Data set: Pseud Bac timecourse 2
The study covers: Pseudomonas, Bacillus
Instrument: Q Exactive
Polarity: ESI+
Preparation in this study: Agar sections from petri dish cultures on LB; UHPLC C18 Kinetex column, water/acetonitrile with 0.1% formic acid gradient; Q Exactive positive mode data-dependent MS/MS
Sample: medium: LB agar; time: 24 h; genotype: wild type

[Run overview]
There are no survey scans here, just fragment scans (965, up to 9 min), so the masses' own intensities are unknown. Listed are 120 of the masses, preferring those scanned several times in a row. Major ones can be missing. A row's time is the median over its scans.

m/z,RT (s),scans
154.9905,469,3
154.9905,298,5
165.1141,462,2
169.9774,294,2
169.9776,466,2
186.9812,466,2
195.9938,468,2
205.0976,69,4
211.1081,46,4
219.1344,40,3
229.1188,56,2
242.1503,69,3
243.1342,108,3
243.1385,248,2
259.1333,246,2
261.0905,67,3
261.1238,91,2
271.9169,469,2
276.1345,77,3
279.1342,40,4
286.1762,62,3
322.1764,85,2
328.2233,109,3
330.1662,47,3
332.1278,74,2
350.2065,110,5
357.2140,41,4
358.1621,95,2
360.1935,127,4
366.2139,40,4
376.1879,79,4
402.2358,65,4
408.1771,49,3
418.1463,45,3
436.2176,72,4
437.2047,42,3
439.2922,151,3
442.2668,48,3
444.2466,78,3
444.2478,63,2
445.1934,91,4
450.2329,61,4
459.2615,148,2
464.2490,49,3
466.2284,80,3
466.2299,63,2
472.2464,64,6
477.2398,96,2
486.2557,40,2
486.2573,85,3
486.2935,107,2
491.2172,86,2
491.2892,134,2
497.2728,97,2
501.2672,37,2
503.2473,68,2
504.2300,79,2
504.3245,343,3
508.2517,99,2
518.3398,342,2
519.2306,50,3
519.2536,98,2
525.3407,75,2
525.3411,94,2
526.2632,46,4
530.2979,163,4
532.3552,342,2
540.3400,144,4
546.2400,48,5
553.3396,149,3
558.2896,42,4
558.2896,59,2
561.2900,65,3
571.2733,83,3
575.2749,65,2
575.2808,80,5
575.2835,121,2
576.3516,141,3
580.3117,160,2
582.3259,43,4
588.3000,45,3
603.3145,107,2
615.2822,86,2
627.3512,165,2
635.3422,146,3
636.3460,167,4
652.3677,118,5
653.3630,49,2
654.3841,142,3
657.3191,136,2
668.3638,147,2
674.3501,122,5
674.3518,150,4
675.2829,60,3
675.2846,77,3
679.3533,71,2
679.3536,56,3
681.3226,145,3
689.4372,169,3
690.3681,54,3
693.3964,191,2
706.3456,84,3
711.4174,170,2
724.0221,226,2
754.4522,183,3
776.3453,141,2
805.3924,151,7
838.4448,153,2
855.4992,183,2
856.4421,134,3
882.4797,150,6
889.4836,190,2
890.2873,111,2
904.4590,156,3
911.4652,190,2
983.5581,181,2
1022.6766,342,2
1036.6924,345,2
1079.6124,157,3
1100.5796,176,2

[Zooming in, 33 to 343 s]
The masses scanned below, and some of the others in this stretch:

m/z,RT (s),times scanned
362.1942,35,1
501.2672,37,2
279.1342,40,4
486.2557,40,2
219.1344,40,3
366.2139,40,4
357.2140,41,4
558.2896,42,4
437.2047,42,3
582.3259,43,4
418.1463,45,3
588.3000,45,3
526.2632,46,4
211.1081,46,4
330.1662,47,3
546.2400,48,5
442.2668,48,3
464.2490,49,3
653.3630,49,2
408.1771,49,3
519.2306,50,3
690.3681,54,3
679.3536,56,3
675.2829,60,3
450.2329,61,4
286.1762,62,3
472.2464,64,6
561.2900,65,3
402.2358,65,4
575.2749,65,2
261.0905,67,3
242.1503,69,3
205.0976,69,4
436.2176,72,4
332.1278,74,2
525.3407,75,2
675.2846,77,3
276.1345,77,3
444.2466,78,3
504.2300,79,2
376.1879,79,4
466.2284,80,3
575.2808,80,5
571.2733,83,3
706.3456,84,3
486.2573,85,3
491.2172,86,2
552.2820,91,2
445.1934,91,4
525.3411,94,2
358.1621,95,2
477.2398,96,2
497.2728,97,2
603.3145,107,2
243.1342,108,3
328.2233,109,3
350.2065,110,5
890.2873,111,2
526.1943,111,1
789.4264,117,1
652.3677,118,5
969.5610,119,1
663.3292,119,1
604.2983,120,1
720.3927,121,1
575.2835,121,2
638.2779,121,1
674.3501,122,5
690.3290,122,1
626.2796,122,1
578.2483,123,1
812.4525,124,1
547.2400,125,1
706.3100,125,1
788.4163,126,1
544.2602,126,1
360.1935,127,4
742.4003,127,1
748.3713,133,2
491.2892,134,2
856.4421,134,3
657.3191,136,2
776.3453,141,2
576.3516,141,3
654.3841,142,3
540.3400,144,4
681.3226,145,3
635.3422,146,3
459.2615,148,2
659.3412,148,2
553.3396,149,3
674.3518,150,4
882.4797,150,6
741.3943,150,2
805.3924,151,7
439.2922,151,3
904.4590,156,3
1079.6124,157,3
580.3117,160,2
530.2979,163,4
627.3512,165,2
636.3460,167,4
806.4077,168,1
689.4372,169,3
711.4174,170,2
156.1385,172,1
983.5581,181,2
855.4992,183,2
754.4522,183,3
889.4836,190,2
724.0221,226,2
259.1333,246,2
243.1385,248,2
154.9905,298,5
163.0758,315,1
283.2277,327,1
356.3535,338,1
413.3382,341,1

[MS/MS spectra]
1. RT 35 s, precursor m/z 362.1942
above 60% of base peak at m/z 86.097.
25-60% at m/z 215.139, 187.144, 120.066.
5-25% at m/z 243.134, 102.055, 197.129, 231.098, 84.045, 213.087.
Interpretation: Likely formula C15H27N3O7 ([M+H]+, ion C15H28N3O7+). Confidence 0.98. Likely class: Polypeptides.
Fragment ions: 84.045 = C4H6NO+; 86.097 = C5H12N+; 102.055 = C4H8NO2+; 120.066 = C4H10NO3+; 187.144 = C9H19N2O2+; 197.129 = C10H17N2O2+; 213.087 = C9H13N2O4+; 215.139 = C10H19N2O3+; 231.098 = C9H15N2O5+; 243.134 = C11H19N2O4+
Chance of each structure for C15H27N3O7 [M+H]+: Leu-Glu-Thr, CC(C)CC(N)C(=O)NC(CCC(=O)O)C(=O)NC(C(=O)O)C(C)O: 9%; Ile-Glu-Thr, CCC(C)C(N)C(=O)NC(CCC(=O)O)C(=O)NC(C(=O)O)C(C)O: 5%; Leu-Thr-Glu, CC(C)CC(N)C(=O)NC(C(=O)NC(CCC(=O)O)C(=O)O)C(C)O: 4%; other: 82%

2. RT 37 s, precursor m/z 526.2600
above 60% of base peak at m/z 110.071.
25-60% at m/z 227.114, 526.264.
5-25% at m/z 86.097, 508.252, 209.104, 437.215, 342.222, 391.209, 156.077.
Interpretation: Small ions: 156.077 C6H10N3O2+, 110.071 C5H8N3+, 86.097 C5H12N+.

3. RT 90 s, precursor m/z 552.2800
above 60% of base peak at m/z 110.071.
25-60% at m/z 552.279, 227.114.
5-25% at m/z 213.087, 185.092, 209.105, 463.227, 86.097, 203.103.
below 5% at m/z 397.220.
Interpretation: Best ion formula, uncertain: C24H38N7O8+. Confidence 0.82. Likely class: Polypeptides.
Fragment ions: 86.097 = C5H12N+; 110.071 = C5H8N3+; 185.092 = C8H13N2O3+; 203.103 = C8H15N2O4+; 209.105 = C11H15NO3+•; 213.087 = C9H13N2O4+; 227.114 = C9H15N4O3+; 397.220 = C17H29N6O5+; 552.279 = precursor

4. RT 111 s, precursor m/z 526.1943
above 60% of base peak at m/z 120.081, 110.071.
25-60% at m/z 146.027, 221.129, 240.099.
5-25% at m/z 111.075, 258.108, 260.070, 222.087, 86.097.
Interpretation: Small ions: 120.081 C8H10N+, 110.071 C5H8N3+, 86.097 C5H12N+.

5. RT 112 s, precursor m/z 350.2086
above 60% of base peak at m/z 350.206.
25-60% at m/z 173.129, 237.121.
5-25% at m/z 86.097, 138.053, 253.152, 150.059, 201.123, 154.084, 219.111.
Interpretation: Small ions: 173.129 C8H17N2O2+, 86.097 C5H12N+.

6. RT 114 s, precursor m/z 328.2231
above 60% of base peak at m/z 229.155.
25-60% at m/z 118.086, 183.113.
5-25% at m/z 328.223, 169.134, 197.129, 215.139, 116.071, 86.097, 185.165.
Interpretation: Likely formula C16H29N3O4 ([M+H]+, ion C16H30N3O4+). Confidence 0.99.
Fragment ions: 86.097 = C5H12N+; 116.071 = C5H10NO2+; 118.086 = C5H12NO2+; 169.134 = C9H17N2O+; 183.113 = C9H15N2O2+; 185.165 = C10H21N2O+; 197.129 = C10H17N2O2+; 215.139 = C10H19N2O3+; 229.155 = C11H21N2O3+ (loss of C5H9NO); 328.223 = precursor
Chance of each structure for C16H29N3O4 [M+H]+: CCC(C)C(NC(=O)C1CCCN1C(=O)C(N)C(C)C)C(=O)O: 29%; Diprotin B, CC(C)CC(NC(=O)C1CCCN1C(=O)C(N)C(C)C)C(=O)O: 26%; Ile-Pro-Val, CCC(C)C(N)C(=O)N1CCCC1C(=O)NC(C(=O)O)C(C)C: 5%; other: 40%

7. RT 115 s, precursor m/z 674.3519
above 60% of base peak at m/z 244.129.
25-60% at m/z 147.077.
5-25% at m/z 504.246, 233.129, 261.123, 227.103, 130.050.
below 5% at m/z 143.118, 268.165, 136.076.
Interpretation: Likely formula C30H49N7O9 ([M+Na]+, ion C30H49N7NaO9+). Confidence 0.88. Likely class: Polypeptides. This ion alone may not settle the call.
Fragment ions: 130.050 = C5H8NO3+; 147.077 = C5H11N2O3+; 227.103 = C10H15N2O4+; 233.129 = C13H17N2O2+; 261.123 = C14H17N2O3+; 504.246 = C24H34N5O7+

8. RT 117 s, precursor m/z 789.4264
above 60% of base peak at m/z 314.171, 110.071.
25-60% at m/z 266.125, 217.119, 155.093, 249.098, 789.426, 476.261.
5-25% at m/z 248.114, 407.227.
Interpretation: Best ion formula, uncertain: C36H57N10O10+. Confidence 0.68.
Fragment ions: 110.071 = C5H8N3+; 155.093 = C6H11N4O+; 217.119 = C9H17N2O4+; 266.125 = C11H16N5O3+; 314.171 = C14H24N3O5+; 789.426 = precursor
Chance of each structure for C36H56N10O10 [M+H]+: CC(C)CC(NC(=O)C1CCCN1C(=O)C(CCC(N)=O)NC(=O)C(N)Cc1cnc[nH]1)C(=O)N1CCCC1C(=O)N1CCCC1C(=O)NC(C(=O)O)C(C)O (in silico): 8%; CCC(C)C(NC(=O)C1CCCN1C(=O)C(CCC(N)=O)NC(=O)C(N)Cc1cnc[nH]1)C(=O)N1CCCC1C(=O)N1CCCC1C(=O)NC(C(=O)O)C(C)O (in silico): 3%; other: 89%

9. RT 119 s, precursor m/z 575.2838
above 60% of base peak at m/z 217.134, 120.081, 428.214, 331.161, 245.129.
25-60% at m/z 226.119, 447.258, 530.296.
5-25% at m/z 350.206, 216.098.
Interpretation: Likely NC(=O)CCC(NC(=O)C1CCCN1C(=O)C1CCCN1C(=O)C(N)Cc1ccccc1)C(=O)NC(CO)C(=O)O or a close isomer (C27H38N6O8, [M+H]+). Confidence 0.77. Likely class: Polypeptides.
Fragment ions: 120.081 = C8H10N+; 216.098 = C8H14N3O4+; 217.134 = C13H17N2O+; 226.119 = C10H16N3O3+; 245.129 = C14H17N2O2+; 331.161 = C13H23N4O6+; 428.214 = C18H30N5O7+

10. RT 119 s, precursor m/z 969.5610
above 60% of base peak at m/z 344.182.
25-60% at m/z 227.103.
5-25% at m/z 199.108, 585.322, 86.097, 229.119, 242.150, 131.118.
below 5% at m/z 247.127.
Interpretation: Small ions: 131.118 C6H15N2O+, 86.097 C5H12N+.

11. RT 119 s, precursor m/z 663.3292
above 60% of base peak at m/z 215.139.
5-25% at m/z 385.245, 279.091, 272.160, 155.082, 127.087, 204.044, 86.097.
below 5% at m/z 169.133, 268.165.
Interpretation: Small ions: 155.082 C7H11N2O2+, 127.087 C6H11N2O+, 86.097 C5H12N+.

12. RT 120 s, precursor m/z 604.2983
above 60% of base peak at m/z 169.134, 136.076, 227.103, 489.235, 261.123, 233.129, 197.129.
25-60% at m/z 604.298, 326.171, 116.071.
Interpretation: Likely beta-casochemotide-1, CC(C)C(NC(=O)C1CCCN1C(=O)C(N)Cc1ccc(O)cc1)C(=O)NC(CCC(=O)O)C(=O)N1CCCC1C(=O)O or a close isomer (C29H41N5O9, [M+H]+). Confidence 0.79. Likely class: Polypeptides.
Fragment ions: 116.071 = C5H10NO2+; 136.076 = C8H10NO+; 169.134 = C9H17N2O+; 197.129 = C10H17N2O2+; 227.103 = C10H15N2O4+; 233.129 = C13H17N2O2+; 261.123 = C14H17N2O3+; 326.171 = C15H24N3O5+; 489.235 = C24H33N4O7+; 604.298 = precursor

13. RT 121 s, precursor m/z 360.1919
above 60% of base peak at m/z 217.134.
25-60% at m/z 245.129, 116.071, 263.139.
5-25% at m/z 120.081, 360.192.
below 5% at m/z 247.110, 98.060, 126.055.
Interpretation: Likely Pro-Phe-Pro, O=C(NC(Cc1ccccc1)C(=O)N1CCCC1C(=O)O)C1CCCN1 or a close isomer (C19H25N3O4, [M+H]+). Confidence 0.74. Likely class: Polypeptides.
Fragment ions: 116.071 = C5H10NO2+; 120.081 = C8H10N+; 217.134 = C13H17N2O+; 245.129 = C14H17N2O2+; 263.139 = C14H19N2O3+ (loss of C5H7NO); 360.192 = precursor

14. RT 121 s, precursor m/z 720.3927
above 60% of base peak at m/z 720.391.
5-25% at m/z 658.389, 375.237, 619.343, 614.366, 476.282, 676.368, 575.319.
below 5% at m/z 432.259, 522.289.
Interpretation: Likely formula C32H55N7O10 ([M+Na]+, ion C32H55N7NaO10+). Confidence 0.93. Likely class: Polypeptides.
Fragment ions: 619.343 = C28H48N6NaO8+; 720.391 = precursor

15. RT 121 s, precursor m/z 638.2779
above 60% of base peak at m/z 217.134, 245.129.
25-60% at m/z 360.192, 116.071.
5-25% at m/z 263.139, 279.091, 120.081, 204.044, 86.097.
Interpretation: Small ions: 120.081 C8H10N+, 116.071 C5H10NO2+, 86.097 C5H12N+. Ranked ion formulas (unconfirmed): C26H44N3O15+ 0.37.

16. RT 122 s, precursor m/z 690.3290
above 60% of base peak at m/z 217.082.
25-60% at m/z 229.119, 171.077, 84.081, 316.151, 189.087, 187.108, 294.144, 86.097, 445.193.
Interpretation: Best ion formula, uncertain: C28H48N7O13+. Confidence 0.59.
Fragment ions: 84.081 = C5H10N+; 86.097 = C5H12N+; 171.077 = C7H11N2O3+; 187.108 = C8H15N2O3+; 189.087 = C7H13N2O4+; 217.082 = C8H13N2O5+; 229.119 = C10H17N2O4+; 294.144 = C14H20N3O4+

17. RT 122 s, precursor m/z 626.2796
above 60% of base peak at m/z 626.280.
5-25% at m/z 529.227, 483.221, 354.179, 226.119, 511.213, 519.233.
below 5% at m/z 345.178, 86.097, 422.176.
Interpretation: Elutes with scan 12, and the two masses fit one molecule, C29H41N5O9, as [M+H]+ there and [M+Na]+ here. [M+Na]+ of C29H41N5O9; a weak lead is beta-casochemotide-1, CC(C)C(NC(=O)C1CCCN1C(=O)C(N)Cc1ccc(O)cc1)C(=O)NC(CCC(=O)O)C(=O)N1CCCC1C(=O)O or something close to it. Confidence 0.66. Likely class: Polypeptides.
Fragment ions: 86.097 = C5H12N+; 226.119 = C10H16N3O3+; 483.221 = C23H32N4NaO6+; 529.227 = C24H34N4NaO8+ (loss of C5H7NO); 626.280 = precursor

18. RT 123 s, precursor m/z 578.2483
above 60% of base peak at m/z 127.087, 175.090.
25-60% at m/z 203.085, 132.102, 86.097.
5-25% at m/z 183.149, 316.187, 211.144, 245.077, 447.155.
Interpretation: Likely formula C23H39N5O10S ([M+H]+, ion C23H40N5O10S+). A better scan would help confirm this. Confidence 0.85.
Fragment ions: 86.097 = C5H12N+; 127.087 = C6H11N2O+; 132.102 = C6H14NO2+; 175.090 = C7H15N2OS+; 183.149 = C10H19N2O+; 211.144 = C11H19N2O2+; 245.077 = C9H13N2O6+; 316.187 = C14H26N3O5+; 447.155 = C17H27N4O8S+

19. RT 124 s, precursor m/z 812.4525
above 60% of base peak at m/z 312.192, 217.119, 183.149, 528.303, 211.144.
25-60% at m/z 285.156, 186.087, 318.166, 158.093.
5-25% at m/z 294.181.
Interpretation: Best ion formula, uncertain: C36H62N9O12+. Confidence 0.74.
Fragment ions: 158.093 = C6H12N3O2+; 183.149 = C10H19N2O+; 186.087 = C7H12N3O3+; 211.144 = C11H19N2O2+; 217.119 = C9H17N2O4+; 294.181 = C15H24N3O3+; 312.192 = C15H26N3O4+; 318.166 = C13H24N3O6+

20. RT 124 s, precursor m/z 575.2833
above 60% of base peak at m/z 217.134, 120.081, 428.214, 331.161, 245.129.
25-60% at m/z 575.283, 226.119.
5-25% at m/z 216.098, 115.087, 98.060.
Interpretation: Likely NC(=O)CCC(NC(=O)C1CCCN1C(=O)C1CCCN1C(=O)C(N)Cc1ccccc1)C(=O)NC(CO)C(=O)O or a close isomer (C27H38N6O8, [M+H]+). Confidence 0.79. Likely class: Polypeptides.
Fragment ions: 98.060 = C5H8NO+; 115.087 = C5H11N2O+; 120.081 = C8H10N+; 216.098 = C8H14N3O4+; 217.134 = C13H17N2O+; 226.119 = C10H16N3O3+; 245.129 = C14H17N2O2+; 331.161 = C13H23N4O6+; 428.214 = C18H30N5O7+; 575.283 = precursor

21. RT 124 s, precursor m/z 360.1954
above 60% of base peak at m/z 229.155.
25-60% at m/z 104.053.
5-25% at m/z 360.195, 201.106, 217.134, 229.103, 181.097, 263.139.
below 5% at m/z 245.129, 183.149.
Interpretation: [M+H]+ of C16H29N3O4S; a weak lead is Met-Pro-Ile, CCC(C)C(NC(=O)C1CCCN1C(=O)C(N)CCSC)C(=O)O or something close to it. Confidence 0.50.
Fragment ions: 104.053 = C4H10NS+; 181.097 = C9H13N2O2+; 201.106 = C9H17N2OS+; 217.134 = C13H17N2O+; 229.155 = C11H21N2O3+; 263.139 = C14H19N2O3+; 360.195 = precursor
Chance of each structure for C16H29N3O4S [M+H]+: Met-Pro-Ile, CCC(C)C(NC(=O)C1CCCN1C(=O)C(N)CCSC)C(=O)O: 14%; Met-Pro-Leu, CSCCC(N)C(=O)N1CCCC1C(=O)NC(CC(C)C)C(=O)O: 14%; other: 72%

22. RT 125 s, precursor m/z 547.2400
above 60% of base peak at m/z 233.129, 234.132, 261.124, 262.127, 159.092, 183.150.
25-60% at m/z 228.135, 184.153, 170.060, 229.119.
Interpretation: Best ion formula, uncertain: C24H36N4NaO9+. This ion alone may not settle the call. Confidence 0.56.
Fragment ions: 159.092 = C10H11N2+; 170.060 = C11H8NO+; 183.150 = C10H19N2O+; 228.135 = C10H18N3O3+; 229.119 = C10H17N2O4+; 233.129 = C13H17N2O2+; 261.124 = C14H17N2O3+; 262.127 = C9H21NNaO6+

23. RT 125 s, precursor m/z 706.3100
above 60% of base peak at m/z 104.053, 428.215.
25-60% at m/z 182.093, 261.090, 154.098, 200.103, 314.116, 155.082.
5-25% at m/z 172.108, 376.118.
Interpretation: Likely formula C28H47N7O12S ([M+H]+, ion C28H48N7O12S+). Confidence 0.77.
Fragment ions: 104.053 = C4H10NS+; 154.098 = C7H12N3O+; 155.082 = C7H11N2O2+; 172.108 = C7H14N3O2+; 182.093 = C8H12N3O2+; 200.103 = C8H14N3O3+; 261.090 = C10H17N2O4S+; 314.116 = C17H12N7+

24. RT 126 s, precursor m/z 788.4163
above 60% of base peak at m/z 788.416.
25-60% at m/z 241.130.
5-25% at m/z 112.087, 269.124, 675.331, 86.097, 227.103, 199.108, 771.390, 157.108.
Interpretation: Likely formula C33H57N9O13 ([M+H]+, ion C33H58N9O13+). Confidence 0.85.
Fragment ions: 86.097 = C5H12N+; 112.087 = C5H10N3+; 157.108 = C6H13N4O+; 199.108 = C9H15N2O3+; 227.103 = C10H15N2O4+; 241.130 = C10H17N4O3+; 675.331 = C27H47N8O12+; 771.390 = C33H55N8O13+ (loss of NH3); 788.416 = precursor
Chance of each structure for C33H57N9O13 [M+H]+: CC(C)CC(NC(=O)C(CCC(=O)O)NC(=O)C(CCC(=O)O)NC(=O)C(CC(C)C)NC(=O)C(CCC(=O)O)NC(=O)C(N)CCCN=C(N)N)C(=O)O: 19%; other: 81%

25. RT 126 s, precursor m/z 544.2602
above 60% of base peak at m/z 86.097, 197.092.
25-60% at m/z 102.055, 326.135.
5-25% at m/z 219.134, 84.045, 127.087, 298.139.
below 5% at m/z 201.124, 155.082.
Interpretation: Likely formula C23H37N5O10 ([M+H]+, ion C23H38N5O10+). Confidence 0.71.
Fragment ions: 84.045 = C4H6NO+; 86.097 = C5H12N+; 102.055 = C4H8NO2+; 127.087 = C6H11N2O+; 197.092 = C9H13N2O3+; 201.124 = C9H17N2O3+; 219.134 = C9H19N2O4+; 298.139 = C13H20N3O5+; 326.135 = C14H20N3O6+

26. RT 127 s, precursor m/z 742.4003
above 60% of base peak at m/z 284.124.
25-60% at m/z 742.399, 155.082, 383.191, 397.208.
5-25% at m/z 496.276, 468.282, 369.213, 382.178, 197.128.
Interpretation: [M+H]+ of C33H55N7O12; a weak lead is CCC(C)C(NC(=O)C(CCC(=O)O)NC(=O)CNC(=O)C1CCCN1C(=O)C(N)C(C)C)C(=O)NC(C(=O)NC(CCC(=O)O)C(=O)O)C(C)C or something close to it. Confidence 0.55.
Fragment ions: 155.082 = C7H11N2O2+; 197.128 = C10H17N2O2+; 284.124 = C12H18N3O5+; 742.399 = precursor

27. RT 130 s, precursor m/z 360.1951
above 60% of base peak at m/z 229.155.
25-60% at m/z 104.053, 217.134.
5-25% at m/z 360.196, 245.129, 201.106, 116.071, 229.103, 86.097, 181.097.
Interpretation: Likely formula C16H29N3O4S ([M+H]+, ion C16H30N3O4S+). Confidence 0.93.
Fragment ions: 86.097 = C5H12N+; 104.053 = C4H10NS+; 116.071 = C5H10NO2+; 181.097 = C9H13N2O2+; 201.106 = C9H17N2OS+; 217.134 = C13H17N2O+; 229.155 = C11H21N2O3+; 245.129 = C14H17N2O2+; 360.196 = precursor
Chance of each structure for C16H29N3O4S [M+H]+: Met-Pro-Ile, CCC(C)C(NC(=O)C1CCCN1C(=O)C(N)CCSC)C(=O)O: 26%; Met-Pro-Leu, CSCCC(N)C(=O)N1CCCC1C(=O)NC(CC(C)C)C(=O)O: 21%; other: 53%

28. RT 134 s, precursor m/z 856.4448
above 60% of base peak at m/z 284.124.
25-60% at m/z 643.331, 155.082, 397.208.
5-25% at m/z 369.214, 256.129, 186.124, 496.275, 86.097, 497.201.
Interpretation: Likely formula C37H61N9O14 ([M+H]+, ion C37H62N9O14+). Confidence 0.81. Likely class: Carboxylic acids and derivatives.
Fragment ions: 86.097 = C5H12N+; 155.082 = C7H11N2O2+; 186.124 = C8H16N3O2+; 256.129 = C11H18N3O4+; 284.124 = C12H18N3O5+; 643.331 = C28H47N6O11+

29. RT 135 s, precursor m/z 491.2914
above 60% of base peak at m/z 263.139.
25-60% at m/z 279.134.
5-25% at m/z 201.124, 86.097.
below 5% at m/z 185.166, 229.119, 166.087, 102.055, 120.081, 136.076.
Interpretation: Ranked ion formulas (unconfirmed): C30H39N2O4+ 0.71. The first would be C30H38N2O4 as [M+H]+. If C30H39N2O4+: assigned ions: 279.134 C14H19N2O4+, 263.139 C14H19N2O3+, 229.119 C10H17N2O4+, 201.124 C9H17N2O3+, 185.166 C10H21N2O+, 166.087 C9H12NO2+, 86.097 C5H12N+.

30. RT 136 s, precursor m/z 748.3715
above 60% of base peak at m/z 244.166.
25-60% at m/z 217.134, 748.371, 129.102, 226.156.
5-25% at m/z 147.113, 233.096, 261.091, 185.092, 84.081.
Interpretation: Likely CSCCC(NC(=O)C(N)CCC(=O)O)C(=O)N1CCCC1C(=O)NC(Cc1ccccc1)C(=O)N1CCCC1C(=O)NC(CCCCN)C(=O)O or a close isomer (C35H53N7O9S, [M+H]+). Confidence 0.78. Likely class: Polypeptides.
Fragment ions: 84.081 = C5H10N+; 129.102 = C6H13N2O+; 147.113 = C6H15N2O2+; 185.092 = C8H13N2O3+; 217.134 = C13H17N2O+; 226.156 = C11H20N3O2+; 244.166 = C11H22N3O3+; 748.371 = precursor

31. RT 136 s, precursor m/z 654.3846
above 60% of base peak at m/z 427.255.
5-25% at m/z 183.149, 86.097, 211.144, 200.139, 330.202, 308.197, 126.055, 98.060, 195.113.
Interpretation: [M+H]+ of C30H51N7O9; a weak lead is CCC(C)C(NC(=O)C(N)CC(N)=O)C(=O)N1CCCC1C(=O)N1CCCC1C(=O)NC(CC(C)C)C(=O)NC(C(=O)O)C(C)O or something close to it. Confidence 0.51. Likely class: Polypeptides.
Fragment ions: 86.097 = C5H12N+; 98.060 = C5H8NO+; 126.055 = C6H8NO2+; 183.149 = C10H19N2O+; 195.113 = C10H15N2O2+; 200.139 = C9H18N3O2+; 211.144 = C11H19N2O2+; 308.197 = C16H26N3O3+; 330.202 = C15H28N3O5+; 427.255 = C20H35N4O6+

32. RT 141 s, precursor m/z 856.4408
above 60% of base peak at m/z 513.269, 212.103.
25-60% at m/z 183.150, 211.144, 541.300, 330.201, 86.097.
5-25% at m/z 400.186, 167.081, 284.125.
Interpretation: Best ion formula, uncertain: C37H62N9O14+. A better scan would help confirm this. Confidence 0.78.
Fragment ions: 86.097 = C5H12N+; 167.081 = C8H11N2O2+; 183.150 = C10H19N2O+; 211.144 = C11H19N2O2+; 212.103 = C9H14N3O3+; 330.201 = C11H24N9O3+; 513.269 = C26H41O10+

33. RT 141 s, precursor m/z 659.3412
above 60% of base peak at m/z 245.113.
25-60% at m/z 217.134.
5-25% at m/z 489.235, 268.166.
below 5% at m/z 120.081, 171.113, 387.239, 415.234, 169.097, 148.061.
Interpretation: Likely CC(NC(=O)C(N)C(C)C)C(=O)N1CCCC1C(=O)NC(Cc1ccccc1)C(=O)N1CCCC1C(=O)NC(CCC(=O)O)C(=O)O or a close isomer (C32H46N6O9, [M+H]+). Confidence 0.79. Likely class: Carboxylic acids and derivatives.
Fragment ions: 120.081 = C8H10N+; 171.113 = C8H15N2O2+; 217.134 = C13H17N2O+; 245.113 = C10H17N2O5+; 268.166 = C13H22N3O3+; 489.235 = C24H33N4O7+

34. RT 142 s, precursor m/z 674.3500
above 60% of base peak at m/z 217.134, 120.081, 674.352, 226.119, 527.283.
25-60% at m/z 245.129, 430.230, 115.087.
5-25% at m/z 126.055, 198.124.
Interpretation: Likely CC(C)C(NC(=O)C(CO)NC(=O)C(CCC(N)=O)NC(=O)C1CCCN1C(=O)C1CCCN1C(=O)C(N)Cc1ccccc1)C(=O)O or a close isomer (C32H47N7O9, [M+H]+). Confidence 0.75. Likely class: Polypeptides.
Fragment ions: 115.087 = C5H11N2O+; 120.081 = C8H10N+; 126.055 = C6H8NO2+; 198.124 = C9H16N3O2+; 217.134 = C13H17N2O+; 226.119 = C10H16N3O3+; 245.129 = C14H17N2O2+; 430.230 = C18H32N5O7+; 527.283 = C23H39N6O8+; 674.352 = precursor

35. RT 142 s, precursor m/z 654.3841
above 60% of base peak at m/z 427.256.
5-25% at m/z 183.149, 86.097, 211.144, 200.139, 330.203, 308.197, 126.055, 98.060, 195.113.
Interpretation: [M+H]+ of C30H51N7O9; a weak lead is CCC(C)C(NC(=O)C(N)CC(N)=O)C(=O)N1CCCC1C(=O)N1CCCC1C(=O)NC(CC(C)C)C(=O)NC(C(=O)O)C(C)O or something close to it. Confidence 0.51. Likely class: Polypeptides.
Fragment ions: 86.097 = C5H12N+; 98.060 = C5H8NO+; 126.055 = C6H8NO2+; 183.149 = C10H19N2O+; 195.113 = C10H15N2O2+; 200.139 = C9H18N3O2+; 211.144 = C11H19N2O2+; 308.197 = C16H26N3O3+; 330.203 = C15H28N3O5+; 427.256 = C20H35N4O6+

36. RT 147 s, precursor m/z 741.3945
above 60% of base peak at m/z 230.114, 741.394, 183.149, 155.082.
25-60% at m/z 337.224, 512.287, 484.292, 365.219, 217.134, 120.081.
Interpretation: Likely formula C36H52N8O9 ([M+H]+, ion C36H53N8O9+). Confidence 0.85.
Fragment ions: 120.081 = C8H10N+; 155.082 = C7H11N2O2+; 183.149 = C10H19N2O+; 217.134 = C13H17N2O+; 230.114 = C9H16N3O4+; 741.394 = precursor
Chance of each structure for C36H52N8O9 [M+H]+: CCC(C)C(NC(=O)C1CCCN1C(=O)CNC(=O)C1CCCN1C(=O)C(N)Cc1ccccc1)C(=O)N1CCCC1C(=O)NC(CC(N)=O)C(=O)O: 47%; other: 53%

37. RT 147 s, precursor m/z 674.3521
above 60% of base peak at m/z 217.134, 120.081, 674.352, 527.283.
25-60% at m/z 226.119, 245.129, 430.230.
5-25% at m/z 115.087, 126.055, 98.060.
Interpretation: Likely CC(C)C(NC(=O)C(CO)NC(=O)C(CCC(N)=O)NC(=O)C1CCCN1C(=O)C1CCCN1C(=O)C(N)Cc1ccccc1)C(=O)O or a close isomer (C32H47N7O9, [M+H]+). Confidence 0.75. Likely class: Polypeptides.
Fragment ions: 98.060 = C5H8NO+; 115.087 = C5H11N2O+; 120.081 = C8H10N+; 126.055 = C6H8NO2+; 217.134 = C13H17N2O+; 226.119 = C10H16N3O3+; 245.129 = C14H17N2O2+; 430.230 = C18H32N5O7+; 527.283 = C23H39N6O8+; 674.352 = precursor

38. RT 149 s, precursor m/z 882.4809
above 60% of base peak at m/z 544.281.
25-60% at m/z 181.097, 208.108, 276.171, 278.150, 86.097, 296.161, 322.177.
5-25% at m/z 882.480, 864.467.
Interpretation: Small ions: 86.097 C5H12N+.

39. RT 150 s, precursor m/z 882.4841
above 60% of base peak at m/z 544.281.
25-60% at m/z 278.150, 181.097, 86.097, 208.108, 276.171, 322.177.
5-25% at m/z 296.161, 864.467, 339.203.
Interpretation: Small ions: 86.097 C5H12N+.

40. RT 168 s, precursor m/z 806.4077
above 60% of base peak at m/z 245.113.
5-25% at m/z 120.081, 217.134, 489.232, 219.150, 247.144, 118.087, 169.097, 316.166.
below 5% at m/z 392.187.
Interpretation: [M+H]+ of C41H55N7O10; a weak lead is CC(NC(=O)C(NC(=O)C(N)Cc1ccccc1)C(C)C)C(=O)N1CCCC1C(=O)NC(Cc1ccccc1)C(=O)N1CCCC1C(=O)NC(CCC(=O)O)C(=O)O or something close to it. Confidence 0.52. Likely class: Carboxylic acids and derivatives.
Fragment ions: 118.087 = C5H12NO2+; 120.081 = C8H10N+; 169.097 = C8H13N2O2+; 217.134 = C13H17N2O+; 219.150 = C13H19N2O+; 245.113 = C10H17N2O5+; 247.144 = C14H19N2O2+; 316.166 = C17H22N3O3+
Chance of each structure for C41H55N7O10 [M+H]+: CC(NC(=O)C(NC(=O)C(N)Cc1ccccc1)C(C)C)C(=O)N1CCCC1C(=O)NC(Cc1ccccc1)C(=O)N1CCCC1C(=O)NC(CCC(=O)O)C(=O)O: 24%; other: 76%

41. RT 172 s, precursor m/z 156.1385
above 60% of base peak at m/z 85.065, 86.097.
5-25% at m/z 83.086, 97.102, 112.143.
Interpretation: Likely formula C9H17NO ([M+H]+, ion C9H18NO+). Confidence 0.89.
Fragment ions: 83.086 = C6H11+ (loss of C3H7NO); 85.065 = C5H9O+ (loss of C4H9N); 86.097 = C5H12N+ (loss of C4H6O); 97.102 = C7H13+ (loss of C2H5NO)

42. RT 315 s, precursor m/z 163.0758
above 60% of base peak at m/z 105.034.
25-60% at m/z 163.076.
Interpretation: Likely formula C10H10O2 ([M+H]+, ion C10H11O2+). A better scan would help confirm this. Confidence 0.90.
Fragment ions: 105.034 = C7H5O+ (loss of C3H6O); 163.076 = precursor
Chance of each structure for C10H10O2 [M+H]+: Allyl benzoate, C=CCOC(=O)c1ccccc1: 32%; Benzoylacetone, CC(=O)CC(=O)c1ccccc1: 19%; 1-(7-methoxycyclohepta-1,3,4,6-tetraen-1-yl)ethanone, COC1=CC=C=CC=C1C(C)=O: 12%; other: 37%

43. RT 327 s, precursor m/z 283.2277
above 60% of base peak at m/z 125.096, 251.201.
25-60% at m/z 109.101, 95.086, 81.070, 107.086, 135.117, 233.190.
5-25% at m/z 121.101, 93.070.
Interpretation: A weak lead: FA 16:2;O methyl ester, C17H30O3, [M+H]+. Confidence 0.81.
Fragment ions: 81.070 = C6H9+; 93.070 = C7H9+; 95.086 = C7H11+; 107.086 = C8H11+; 109.101 = C8H13+; 121.101 = C9H13+; 125.096 = C8H13O+; 135.117 = C10H15+; 233.190 = C16H25O+; 251.201 = C16H27O2+ (loss of CH4O)

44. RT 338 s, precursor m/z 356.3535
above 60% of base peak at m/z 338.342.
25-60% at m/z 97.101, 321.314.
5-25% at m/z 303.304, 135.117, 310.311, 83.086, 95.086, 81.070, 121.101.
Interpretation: Likely formula C22H45NO2 ([M+H]+, ion C22H46NO2+). Confidence 0.89. Likely class: Fatty Acyls.
Fragment ions: 81.070 = C6H9+; 83.086 = C6H11+; 95.086 = C7H11+; 97.101 = C7H13+; 121.101 = C9H13+; 135.117 = C10H15+; 303.304 = C22H39+ (loss of 2 H2O + NH3); 310.311 = C20H40NO+ (loss of C2H6O); 338.342 = C22H44NO+ (loss of H2O)

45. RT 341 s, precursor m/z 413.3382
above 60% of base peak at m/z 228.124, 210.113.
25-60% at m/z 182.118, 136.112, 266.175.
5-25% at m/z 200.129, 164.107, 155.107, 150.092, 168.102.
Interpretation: Best ion formula, uncertain: C23H45N2O4+. A better scan would help confirm this. Confidence 0.76.
Fragment ions: 136.112 = C9H14N+; 150.092 = C9H12NO+; 155.107 = C9H15O2+; 164.107 = C10H14NO+; 168.102 = C9H14NO2+; 182.118 = C10H16NO2+; 200.129 = C10H18NO3+; 210.113 = C11H16NO3+; 228.124 = C11H18NO4+

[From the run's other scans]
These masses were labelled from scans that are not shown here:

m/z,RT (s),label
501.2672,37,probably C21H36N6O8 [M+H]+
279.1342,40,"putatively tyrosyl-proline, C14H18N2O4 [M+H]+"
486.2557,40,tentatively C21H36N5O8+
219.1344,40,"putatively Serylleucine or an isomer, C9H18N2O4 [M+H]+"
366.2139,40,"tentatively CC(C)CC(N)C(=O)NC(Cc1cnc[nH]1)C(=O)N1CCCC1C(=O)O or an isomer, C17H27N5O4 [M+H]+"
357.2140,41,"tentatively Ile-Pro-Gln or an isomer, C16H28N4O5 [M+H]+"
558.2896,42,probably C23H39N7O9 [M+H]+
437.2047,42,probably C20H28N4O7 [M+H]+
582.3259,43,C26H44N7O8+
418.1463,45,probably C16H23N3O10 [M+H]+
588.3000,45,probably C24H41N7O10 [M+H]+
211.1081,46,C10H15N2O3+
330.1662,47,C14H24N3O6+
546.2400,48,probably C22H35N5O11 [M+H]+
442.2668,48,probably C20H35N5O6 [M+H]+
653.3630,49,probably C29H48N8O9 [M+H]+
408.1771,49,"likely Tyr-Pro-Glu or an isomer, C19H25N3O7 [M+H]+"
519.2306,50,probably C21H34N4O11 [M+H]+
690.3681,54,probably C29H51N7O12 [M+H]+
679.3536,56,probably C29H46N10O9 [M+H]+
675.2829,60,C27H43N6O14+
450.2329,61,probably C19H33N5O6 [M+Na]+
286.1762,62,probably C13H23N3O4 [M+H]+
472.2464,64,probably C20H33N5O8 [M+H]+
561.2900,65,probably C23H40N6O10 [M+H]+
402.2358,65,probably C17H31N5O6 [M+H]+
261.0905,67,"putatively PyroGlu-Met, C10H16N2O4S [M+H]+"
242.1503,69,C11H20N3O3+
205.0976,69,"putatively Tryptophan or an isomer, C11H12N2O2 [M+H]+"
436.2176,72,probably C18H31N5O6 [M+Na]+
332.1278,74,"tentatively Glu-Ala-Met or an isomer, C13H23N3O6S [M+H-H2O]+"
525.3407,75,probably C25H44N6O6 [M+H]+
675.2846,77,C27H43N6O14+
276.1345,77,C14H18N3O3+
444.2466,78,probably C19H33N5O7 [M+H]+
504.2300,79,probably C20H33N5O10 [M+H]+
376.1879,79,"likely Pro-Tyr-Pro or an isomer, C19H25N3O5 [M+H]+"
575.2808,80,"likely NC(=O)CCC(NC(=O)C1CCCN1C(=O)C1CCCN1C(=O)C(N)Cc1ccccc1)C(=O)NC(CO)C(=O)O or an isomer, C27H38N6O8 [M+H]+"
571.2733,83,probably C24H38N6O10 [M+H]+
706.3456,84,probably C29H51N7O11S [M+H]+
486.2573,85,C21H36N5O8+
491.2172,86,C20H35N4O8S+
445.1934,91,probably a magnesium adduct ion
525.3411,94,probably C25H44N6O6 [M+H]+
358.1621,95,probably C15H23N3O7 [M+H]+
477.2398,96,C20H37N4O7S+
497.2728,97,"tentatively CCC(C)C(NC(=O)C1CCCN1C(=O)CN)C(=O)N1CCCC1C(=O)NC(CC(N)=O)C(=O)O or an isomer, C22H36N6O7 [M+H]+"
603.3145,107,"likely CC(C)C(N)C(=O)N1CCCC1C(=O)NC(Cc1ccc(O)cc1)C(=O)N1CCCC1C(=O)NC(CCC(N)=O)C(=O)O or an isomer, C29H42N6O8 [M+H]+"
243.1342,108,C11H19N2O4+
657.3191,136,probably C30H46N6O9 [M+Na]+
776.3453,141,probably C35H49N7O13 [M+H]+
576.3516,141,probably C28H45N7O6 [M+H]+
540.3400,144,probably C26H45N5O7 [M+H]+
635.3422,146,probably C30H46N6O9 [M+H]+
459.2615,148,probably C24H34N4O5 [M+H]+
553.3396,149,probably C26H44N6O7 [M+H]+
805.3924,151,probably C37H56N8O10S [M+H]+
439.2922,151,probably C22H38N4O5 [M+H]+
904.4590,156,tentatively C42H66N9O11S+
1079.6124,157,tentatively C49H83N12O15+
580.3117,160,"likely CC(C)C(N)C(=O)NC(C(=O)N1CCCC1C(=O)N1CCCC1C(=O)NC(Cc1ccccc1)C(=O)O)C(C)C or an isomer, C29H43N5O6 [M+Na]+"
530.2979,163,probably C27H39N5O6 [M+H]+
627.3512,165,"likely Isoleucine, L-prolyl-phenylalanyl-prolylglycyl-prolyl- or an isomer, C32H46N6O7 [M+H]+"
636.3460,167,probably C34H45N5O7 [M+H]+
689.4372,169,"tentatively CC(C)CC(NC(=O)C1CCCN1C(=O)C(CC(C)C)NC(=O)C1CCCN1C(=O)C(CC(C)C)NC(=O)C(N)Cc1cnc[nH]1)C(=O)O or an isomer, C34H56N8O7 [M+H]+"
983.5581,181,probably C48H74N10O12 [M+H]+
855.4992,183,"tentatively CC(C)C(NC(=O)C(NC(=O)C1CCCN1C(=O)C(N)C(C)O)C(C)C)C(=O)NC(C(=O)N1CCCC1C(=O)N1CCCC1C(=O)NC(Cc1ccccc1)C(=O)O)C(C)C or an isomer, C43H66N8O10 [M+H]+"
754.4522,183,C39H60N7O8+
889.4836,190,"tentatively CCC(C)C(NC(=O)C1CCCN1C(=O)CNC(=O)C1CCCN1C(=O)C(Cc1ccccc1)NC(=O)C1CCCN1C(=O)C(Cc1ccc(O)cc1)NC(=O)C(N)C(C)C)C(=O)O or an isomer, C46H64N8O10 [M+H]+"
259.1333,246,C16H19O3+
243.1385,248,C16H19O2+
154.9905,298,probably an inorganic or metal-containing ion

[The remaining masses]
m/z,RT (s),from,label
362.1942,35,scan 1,probably C15H27N3O7 [M+H]+
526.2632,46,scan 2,not assigned
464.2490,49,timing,probably [M+Na]+ of the molecule that gives 442.2668 (C20H35N5O6)
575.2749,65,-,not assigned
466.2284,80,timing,probably [M+Na]+ of the molecule that gives 444.2466 (C19H33N5O7)
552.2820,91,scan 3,tentatively C24H38N7O8+
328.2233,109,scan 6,probably C16H29N3O4 [M+H]+
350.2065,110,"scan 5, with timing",probably [M+Na]+ of the molecule that gives 328.2233 (C16H29N3O4)
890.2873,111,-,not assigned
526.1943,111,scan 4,not assigned
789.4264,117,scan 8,tentatively C36H57N10O10+
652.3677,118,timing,probably [M+H]+ of the molecule that gives 674.3501 (C30H49N7O9)
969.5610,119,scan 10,not assigned
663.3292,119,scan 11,not assigned
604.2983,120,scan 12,"likely beta-casochemotide-1 or an isomer, C29H41N5O9 [M+H]+"
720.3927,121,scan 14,probably C32H55N7O10 [M+Na]+
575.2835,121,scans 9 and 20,"likely NC(=O)CCC(NC(=O)C1CCCN1C(=O)C1CCCN1C(=O)C(N)Cc1ccccc1)C(=O)NC(CO)C(=O)O or an isomer, C27H38N6O8 [M+H]+"
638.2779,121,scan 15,not assigned
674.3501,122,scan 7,probably C30H49N7O9 [M+Na]+
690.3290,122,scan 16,tentatively C28H48N7O13+
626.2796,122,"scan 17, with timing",probably [M+Na]+ of the molecule that gives 604.2983 (likely beta-casochemotide-1 or an isomer)
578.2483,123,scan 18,probably C23H39N5O10S [M+H]+
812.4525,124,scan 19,tentatively C36H62N9O12+
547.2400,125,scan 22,tentatively C24H36N4NaO9+
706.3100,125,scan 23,probably C28H47N7O12S [M+H]+
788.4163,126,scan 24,probably C33H57N9O13 [M+H]+
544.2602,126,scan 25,probably C23H37N5O10 [M+H]+
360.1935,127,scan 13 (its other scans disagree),"likely Pro-Phe-Pro or an isomer, C19H25N3O4 [M+H]+"
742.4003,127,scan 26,"tentatively CCC(C)C(NC(=O)C(CCC(=O)O)NC(=O)CNC(=O)C1CCCN1C(=O)C(N)C(C)C)C(=O)NC(C(=O)NC(CCC(=O)O)C(=O)O)C(C)C or an isomer, C33H55N7O12 [M+H]+"
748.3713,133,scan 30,"likely CSCCC(NC(=O)C(N)CCC(=O)O)C(=O)N1CCCC1C(=O)NC(Cc1ccccc1)C(=O)N1CCCC1C(=O)NC(CCCCN)C(=O)O or an isomer, C35H53N7O9S [M+H]+"
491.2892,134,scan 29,not assigned
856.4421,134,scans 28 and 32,probably C37H61N9O14 [M+H]+
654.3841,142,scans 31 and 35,"tentatively CCC(C)C(NC(=O)C(N)CC(N)=O)C(=O)N1CCCC1C(=O)N1CCCC1C(=O)NC(CC(C)C)C(=O)NC(C(=O)O)C(C)O or an isomer, C30H51N7O9 [M+H]+"
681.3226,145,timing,probably [M+Na]+ of the molecule that gives 659.3412 (C32H46N6O9)
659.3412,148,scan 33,"likely CC(NC(=O)C(N)C(C)C)C(=O)N1CCCC1C(=O)NC(Cc1ccccc1)C(=O)N1CCCC1C(=O)NC(CCC(=O)O)C(=O)O or an isomer, C32H46N6O9 [M+H]+"
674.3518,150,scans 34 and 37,"likely CC(C)C(NC(=O)C(CO)NC(=O)C(CCC(N)=O)NC(=O)C1CCCN1C(=O)C1CCCN1C(=O)C(N)Cc1ccccc1)C(=O)O or an isomer, C32H47N7O9 [M+H]+"
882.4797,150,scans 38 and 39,not assigned
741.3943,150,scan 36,probably C36H52N8O9 [M+H]+
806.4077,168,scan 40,"tentatively CC(NC(=O)C(NC(=O)C(N)Cc1ccccc1)C(C)C)C(=O)N1CCCC1C(=O)NC(Cc1ccccc1)C(=O)N1CCCC1C(=O)NC(CCC(=O)O)C(=O)O or an isomer, C41H55N7O10 [M+H]+"
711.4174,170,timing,probably [M+Na]+ of the molecule that gives 689.4372 (C34H56N8O7)
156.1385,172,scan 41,probably C9H17NO [M+H]+
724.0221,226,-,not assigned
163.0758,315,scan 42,probably C10H10O2 [M+H]+
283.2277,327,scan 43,"tentatively FA 16:2;O methyl ester, C17H30O3 [M+H]+"
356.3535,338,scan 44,probably C22H45NO2 [M+H]+
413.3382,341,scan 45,tentatively C23H45N2O4+

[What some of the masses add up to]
- At 48 s, 2 masses probably come from one molecule, C20H35N5O6: 442.2668 [M+H]+ and 464.2490 [M+Na]+.
- At 78 s, 2 masses probably come from one molecule, C19H33N5O7: 444.2466 [M+H]+ and 466.2284 [M+Na]+.
- At 109 s, 2 masses probably come from one molecule, C16H29N3O4: 328.2233 [M+H]+ and 350.2065 [M+Na]+.
- At 120 s, 2 masses probably come from one molecule, likely beta-casochemotide-1 or an isomer (C29H41N5O9): 604.2983 [M+H]+ and 626.2796 [M+Na]+.
- At 122 s, 2 masses probably come from one molecule, C30H49N7O9: 674.3501 [M+Na]+ and 652.3677 [M+H]+.
- At 148 s, 2 masses probably come from one molecule, likely CC(NC(=O)C(N)C(C)C)C(=O)N1CCCC1C(=O)NC(Cc1ccccc1)C(=O)N1CCCC1C(=O)NC(CCC(=O)O)C(=O)O or an isomer (C32H46N6O9): 659.3412 [M+H]+ and 681.3226 [M+Na]+.
- At 169 s, 2 masses probably come from one molecule, tentatively CC(C)CC(NC(=O)C1CCCN1C(=O)C(CC(C)C)NC(=O)C1CCCN1C(=O)C(CC(C)C)NC(=O)C(N)Cc1cnc[nH]1)C(=O)O or an isomer (C34H56N8O7): 689.4372 [M+H]+ and 711.4174 [M+Na]+.